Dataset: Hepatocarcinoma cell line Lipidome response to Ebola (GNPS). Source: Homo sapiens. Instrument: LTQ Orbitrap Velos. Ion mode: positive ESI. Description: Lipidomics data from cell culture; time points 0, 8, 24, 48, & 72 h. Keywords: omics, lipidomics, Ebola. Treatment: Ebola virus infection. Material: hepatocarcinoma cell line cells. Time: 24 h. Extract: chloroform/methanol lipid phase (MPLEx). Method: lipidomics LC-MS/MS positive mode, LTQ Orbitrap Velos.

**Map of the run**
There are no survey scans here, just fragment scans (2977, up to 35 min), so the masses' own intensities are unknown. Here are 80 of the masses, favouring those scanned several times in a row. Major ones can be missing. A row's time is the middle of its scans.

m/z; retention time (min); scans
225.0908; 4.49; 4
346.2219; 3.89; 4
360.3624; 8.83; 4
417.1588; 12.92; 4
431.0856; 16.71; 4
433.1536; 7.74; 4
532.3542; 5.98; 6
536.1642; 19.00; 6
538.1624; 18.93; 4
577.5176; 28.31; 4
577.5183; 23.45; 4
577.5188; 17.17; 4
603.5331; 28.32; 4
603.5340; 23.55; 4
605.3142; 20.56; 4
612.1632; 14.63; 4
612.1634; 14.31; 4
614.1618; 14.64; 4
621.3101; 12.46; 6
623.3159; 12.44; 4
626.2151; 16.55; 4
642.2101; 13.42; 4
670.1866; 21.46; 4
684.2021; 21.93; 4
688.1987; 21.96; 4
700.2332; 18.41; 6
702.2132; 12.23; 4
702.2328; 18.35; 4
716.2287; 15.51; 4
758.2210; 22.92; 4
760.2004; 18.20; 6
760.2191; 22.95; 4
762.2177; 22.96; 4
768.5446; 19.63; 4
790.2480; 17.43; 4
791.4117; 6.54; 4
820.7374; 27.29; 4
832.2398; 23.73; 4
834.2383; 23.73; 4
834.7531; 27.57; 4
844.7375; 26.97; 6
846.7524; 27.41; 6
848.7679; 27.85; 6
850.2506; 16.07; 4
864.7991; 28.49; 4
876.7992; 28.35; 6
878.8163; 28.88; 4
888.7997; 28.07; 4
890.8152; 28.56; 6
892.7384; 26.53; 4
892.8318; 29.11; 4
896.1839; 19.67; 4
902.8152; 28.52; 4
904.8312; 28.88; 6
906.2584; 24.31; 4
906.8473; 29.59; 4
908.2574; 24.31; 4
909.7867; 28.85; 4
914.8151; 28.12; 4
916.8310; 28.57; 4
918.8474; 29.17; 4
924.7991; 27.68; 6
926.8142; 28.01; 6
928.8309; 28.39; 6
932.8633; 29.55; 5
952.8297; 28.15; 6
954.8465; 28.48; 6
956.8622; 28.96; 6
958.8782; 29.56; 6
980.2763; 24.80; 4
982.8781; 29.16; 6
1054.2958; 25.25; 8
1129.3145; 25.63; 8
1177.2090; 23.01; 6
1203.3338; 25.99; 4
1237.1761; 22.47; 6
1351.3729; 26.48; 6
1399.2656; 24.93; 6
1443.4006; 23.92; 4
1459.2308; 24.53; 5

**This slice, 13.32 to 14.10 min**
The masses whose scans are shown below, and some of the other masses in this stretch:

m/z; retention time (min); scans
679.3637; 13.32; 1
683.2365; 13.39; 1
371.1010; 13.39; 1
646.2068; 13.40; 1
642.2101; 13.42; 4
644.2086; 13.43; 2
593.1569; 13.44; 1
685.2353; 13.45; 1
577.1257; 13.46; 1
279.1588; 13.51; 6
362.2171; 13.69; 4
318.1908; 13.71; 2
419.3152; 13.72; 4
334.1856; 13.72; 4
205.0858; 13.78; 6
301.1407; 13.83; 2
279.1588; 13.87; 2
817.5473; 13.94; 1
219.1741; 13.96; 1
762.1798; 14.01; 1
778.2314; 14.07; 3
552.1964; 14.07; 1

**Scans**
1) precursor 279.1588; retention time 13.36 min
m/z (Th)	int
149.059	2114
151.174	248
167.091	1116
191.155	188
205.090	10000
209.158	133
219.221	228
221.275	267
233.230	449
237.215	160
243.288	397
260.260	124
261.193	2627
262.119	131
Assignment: Best ion formula, uncertain: C16H23O4+. Much of the strong signal is not assigned to this ion.

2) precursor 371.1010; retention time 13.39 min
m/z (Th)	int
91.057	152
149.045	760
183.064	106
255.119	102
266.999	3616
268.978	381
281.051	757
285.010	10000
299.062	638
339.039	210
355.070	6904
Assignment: Reads as siloxane background ion. This scan alone may not settle the call. Estimated probability 0.93.

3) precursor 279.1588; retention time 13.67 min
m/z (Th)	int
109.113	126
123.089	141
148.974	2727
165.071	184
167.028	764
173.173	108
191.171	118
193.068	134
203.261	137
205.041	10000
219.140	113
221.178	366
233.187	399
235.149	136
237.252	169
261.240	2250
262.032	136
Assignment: Composition C16H23O4+; not identified further. This scan alone may not settle the call. Much of the strong signal is not assigned to this ion.

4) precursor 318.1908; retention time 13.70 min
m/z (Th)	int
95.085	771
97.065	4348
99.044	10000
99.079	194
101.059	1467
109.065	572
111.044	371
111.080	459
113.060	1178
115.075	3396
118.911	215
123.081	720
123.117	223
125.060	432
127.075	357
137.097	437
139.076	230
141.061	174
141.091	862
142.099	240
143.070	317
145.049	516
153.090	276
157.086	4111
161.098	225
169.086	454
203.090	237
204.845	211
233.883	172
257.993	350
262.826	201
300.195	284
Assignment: C15H28NO6+; most likely C15H24O6 as [M+NH4]+. No structure assigned. Estimated probability 0.87.
Peaks:
  95.085 C7H11+
  97.065 C6H9O+
  99.044 C5H7O2+
  101.059 C5H9O2+
  109.065 C7H9O+
  111.080 C7H11O+
  113.060 C6H9O2+
  115.075 C6H11O2+
  123.081 C8H11O+
  125.060 C7H9O2+
  137.097 C9H13O+
  141.091 C8H13O2+
  145.049 C6H9O4+
  157.086 C8H13O3+
  169.086 C9H13O3+
Structure candidates for C15H24O6 [M+NH4]+, most likely first:
  CC=COC1C(C2COC(C)(C)O2)OC2OC(C)(C)OC21 (11%)
  other (89%)

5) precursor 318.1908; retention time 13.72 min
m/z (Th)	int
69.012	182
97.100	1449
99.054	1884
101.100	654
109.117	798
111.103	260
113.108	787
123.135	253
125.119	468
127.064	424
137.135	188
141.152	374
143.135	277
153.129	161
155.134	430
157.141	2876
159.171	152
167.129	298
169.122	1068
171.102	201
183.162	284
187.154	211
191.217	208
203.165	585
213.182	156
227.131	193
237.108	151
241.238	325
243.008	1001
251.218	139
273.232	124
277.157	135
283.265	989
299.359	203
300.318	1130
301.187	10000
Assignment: Composition C15H28NO6+; not identified further. This scan alone may not settle the call.

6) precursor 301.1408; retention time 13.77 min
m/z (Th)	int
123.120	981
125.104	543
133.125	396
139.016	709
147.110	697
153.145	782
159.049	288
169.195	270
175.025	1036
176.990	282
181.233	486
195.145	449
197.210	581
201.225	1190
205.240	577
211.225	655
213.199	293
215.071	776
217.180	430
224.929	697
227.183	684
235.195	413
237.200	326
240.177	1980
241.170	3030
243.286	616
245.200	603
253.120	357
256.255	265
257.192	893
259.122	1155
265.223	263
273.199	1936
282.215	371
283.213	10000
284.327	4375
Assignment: Best ion formula, uncertain: C16H22NaO4+. This scan alone may not settle the call. Much of the strong signal is not assigned to this ion.

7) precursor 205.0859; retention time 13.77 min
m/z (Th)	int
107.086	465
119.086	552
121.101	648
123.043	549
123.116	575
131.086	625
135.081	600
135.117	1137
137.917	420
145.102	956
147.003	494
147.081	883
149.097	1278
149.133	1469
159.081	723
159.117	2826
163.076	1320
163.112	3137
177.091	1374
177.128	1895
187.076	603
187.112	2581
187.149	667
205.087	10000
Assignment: Best ion formula, uncertain: C12H13O3+. This scan alone may not settle the call.

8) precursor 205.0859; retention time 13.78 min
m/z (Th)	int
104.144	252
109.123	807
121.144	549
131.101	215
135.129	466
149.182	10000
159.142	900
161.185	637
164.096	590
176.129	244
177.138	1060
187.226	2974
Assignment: Best ion formula, uncertain: C12H13O3+. This scan alone may not settle the call. Much of the strong signal is not assigned to this ion.

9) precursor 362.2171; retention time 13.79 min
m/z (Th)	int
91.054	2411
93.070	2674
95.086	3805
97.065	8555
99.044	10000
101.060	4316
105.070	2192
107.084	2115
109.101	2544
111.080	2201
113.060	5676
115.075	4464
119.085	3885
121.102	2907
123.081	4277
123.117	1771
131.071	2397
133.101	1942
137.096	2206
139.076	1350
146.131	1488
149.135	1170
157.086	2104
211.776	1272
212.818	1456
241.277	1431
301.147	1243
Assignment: Best ion formula, uncertain: C17H32NO7+. Estimated probability 0.59.
Peaks:
  91.054 C7H7+
  93.070 C7H9+
  95.086 C7H11+
  97.065 C6H9O+
  99.044 C5H7O2+
  101.060 C5H9O2+
  105.070 C8H9+
  109.101 C8H13+
  111.080 C7H11O+
  113.060 C6H9O2+
  115.075 C6H11O2+
  119.085 C9H11+
  121.102 C9H13+
  123.081 C8H11O+
  123.117 C9H15+
  131.071 C6H11O3+
  133.101 C10H13+
  137.096 C9H13O+
  139.076 C8H11O2+
  157.086 C8H13O3+

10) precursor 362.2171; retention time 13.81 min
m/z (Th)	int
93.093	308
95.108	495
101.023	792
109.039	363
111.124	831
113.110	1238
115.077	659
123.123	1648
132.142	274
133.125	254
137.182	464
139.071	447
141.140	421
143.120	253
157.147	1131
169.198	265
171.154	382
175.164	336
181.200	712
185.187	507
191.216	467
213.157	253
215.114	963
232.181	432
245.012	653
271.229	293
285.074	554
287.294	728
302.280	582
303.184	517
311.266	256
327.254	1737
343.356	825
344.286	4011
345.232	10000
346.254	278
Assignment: Composition C17H32NO7+; not identified further. This scan alone may not settle the call. Much of the strong signal is not assigned to this ion.

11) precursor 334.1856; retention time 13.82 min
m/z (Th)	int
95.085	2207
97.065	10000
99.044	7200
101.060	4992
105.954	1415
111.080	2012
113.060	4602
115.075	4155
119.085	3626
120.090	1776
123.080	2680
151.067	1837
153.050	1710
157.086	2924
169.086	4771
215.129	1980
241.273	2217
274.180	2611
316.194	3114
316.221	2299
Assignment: Best ion formula, uncertain: C15H28NO7+. This spectrum alone may not be enough to confirm it. Estimated probability 0.61.
Peaks:
  95.085 C7H11+
  97.065 C6H9O+
  99.044 C5H7O2+
  101.060 C5H9O2+
  111.080 C7H11O+
  113.060 C6H9O2+
  115.075 C6H11O2+
  119.085 C9H11+
  123.080 C8H11O+
  157.086 C8H13O3+
  169.086 C9H13O3+

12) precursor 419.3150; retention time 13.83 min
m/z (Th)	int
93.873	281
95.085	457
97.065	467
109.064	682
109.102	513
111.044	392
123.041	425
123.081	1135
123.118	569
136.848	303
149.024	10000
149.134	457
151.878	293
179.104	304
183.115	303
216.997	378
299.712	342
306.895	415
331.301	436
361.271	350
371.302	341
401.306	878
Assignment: Tentatively Diisononyl phthalate, CC(C)CCCCCCOC(=O)c1ccccc1C(=O)OCCCCCCC(C)C or a related isomer (C26H42O4, [M+H]+). Estimated probability 0.55.
Peaks:
  95.085 C7H11+
  97.065 C6H9O+
  109.064 C7H9O+
  109.102 C8H13+
  123.081 C8H11O+
  123.118 C9H15+
  149.024 C8H5O3+
  331.301 C23H39O+ (C3H4O3 lost)
  401.306 C26H41O3+ (H2O lost)
Structure candidates for C26H42O4 [M+H]+, most likely first:
  Diisononyl phthalate, CC(C)CCCCCCOC(=O)c1ccccc1C(=O)OCCCCCCC(C)C (17%)
  2-(16-methylheptadecoxycarbonyl)benzoic acid, CC(C)CCCCCCCCCCCCCCCOC(=O)c1ccccc1C(=O)O (7%)
  Octyl decyl phthalate, CCCCCCCCCCOC(=O)c1ccccc1C(=O)OCCCCCCCC (5%)
  2-octadecoxycarbonylbenzoic acid, CCCCCCCCCCCCCCCCCCOC(=O)c1ccccc1C(=O)O (5%)
  Dinonyl phthalate, CCCCCCCCCOC(=O)c1ccccc1C(=O)OCCCCCCCCC (4%)
  other (62%)

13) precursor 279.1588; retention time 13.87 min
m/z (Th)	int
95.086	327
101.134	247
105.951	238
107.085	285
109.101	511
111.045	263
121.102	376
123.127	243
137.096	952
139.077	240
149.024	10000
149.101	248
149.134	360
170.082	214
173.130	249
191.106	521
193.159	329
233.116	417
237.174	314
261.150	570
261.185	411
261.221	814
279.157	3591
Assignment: C16H23O4+; most likely C16H22O4 as [M+H]+. No structure assigned. Estimated probability 0.94.
Peaks:
  109.101 C8H13+
  137.096 C9H13O+
  149.024 C8H5O3+
  191.106 C12H15O2+ (C4H8O2 lost)
  279.157 C16H23O4+ precursor

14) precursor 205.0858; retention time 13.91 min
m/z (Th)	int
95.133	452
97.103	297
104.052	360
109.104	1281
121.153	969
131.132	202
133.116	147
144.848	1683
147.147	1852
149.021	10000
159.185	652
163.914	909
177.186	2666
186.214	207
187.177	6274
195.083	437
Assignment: Best ion formula, uncertain: C12H13O3+. This scan alone may not settle the call. Much of the strong signal is not assigned to this ion.

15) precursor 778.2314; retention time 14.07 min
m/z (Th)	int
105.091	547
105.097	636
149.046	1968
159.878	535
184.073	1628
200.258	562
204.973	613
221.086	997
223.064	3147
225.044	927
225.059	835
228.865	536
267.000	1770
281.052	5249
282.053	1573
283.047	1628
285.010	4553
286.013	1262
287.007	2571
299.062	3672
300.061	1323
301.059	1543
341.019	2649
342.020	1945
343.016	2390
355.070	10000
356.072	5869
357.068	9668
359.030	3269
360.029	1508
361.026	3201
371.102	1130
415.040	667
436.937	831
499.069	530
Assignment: Fragments with one fitting formula: 149.046 C6H5N4O+, 105.091 C5H13O2+. No formula scored well. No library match.

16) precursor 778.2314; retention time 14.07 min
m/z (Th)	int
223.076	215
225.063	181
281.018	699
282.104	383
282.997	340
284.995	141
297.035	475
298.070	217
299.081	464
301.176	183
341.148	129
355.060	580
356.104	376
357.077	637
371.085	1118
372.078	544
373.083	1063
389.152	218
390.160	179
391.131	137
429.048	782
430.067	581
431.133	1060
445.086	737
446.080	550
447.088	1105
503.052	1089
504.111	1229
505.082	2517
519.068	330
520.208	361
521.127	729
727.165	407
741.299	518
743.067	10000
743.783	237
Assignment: Reads as siloxane background ion. This scan alone may not settle the call. Estimated probability 0.93.

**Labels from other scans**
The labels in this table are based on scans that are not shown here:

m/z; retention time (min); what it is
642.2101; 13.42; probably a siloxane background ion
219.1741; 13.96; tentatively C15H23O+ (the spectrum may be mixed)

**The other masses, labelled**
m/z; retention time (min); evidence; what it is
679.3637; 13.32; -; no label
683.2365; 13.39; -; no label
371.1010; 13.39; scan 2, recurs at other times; probably a siloxane background ion (perhaps background, or a peak's tail)
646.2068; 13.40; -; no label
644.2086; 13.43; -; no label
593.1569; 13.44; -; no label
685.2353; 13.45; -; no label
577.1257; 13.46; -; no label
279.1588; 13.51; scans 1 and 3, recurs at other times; tentatively C16H23O4+ (the spectrum may be mixed) (perhaps background, or a peak's tail)
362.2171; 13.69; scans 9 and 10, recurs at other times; tentatively C17H32NO7+ (perhaps background, or a peak's tail)
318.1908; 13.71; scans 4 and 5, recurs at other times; probably C15H24O6 [M+NH4]+ (perhaps background, or a peak's tail)
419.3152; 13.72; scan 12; tentatively Diisononyl phthalate or an isomer, C26H42O4 [M+H]+, usually a lab contaminant
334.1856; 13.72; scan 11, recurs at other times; tentatively C15H28NO7+ (perhaps background, or a peak's tail)
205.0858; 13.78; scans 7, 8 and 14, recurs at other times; tentatively C12H13O3+ (perhaps background, or a peak's tail)
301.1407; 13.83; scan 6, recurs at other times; tentatively C16H22NaO4+ (the spectrum may be mixed) (perhaps background, or a peak's tail)
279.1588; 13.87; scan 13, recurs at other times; probably C16H22O4 [M+H]+ (perhaps background, or a peak's tail)
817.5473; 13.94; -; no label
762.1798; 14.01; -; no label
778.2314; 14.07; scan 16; probably a siloxane background ion
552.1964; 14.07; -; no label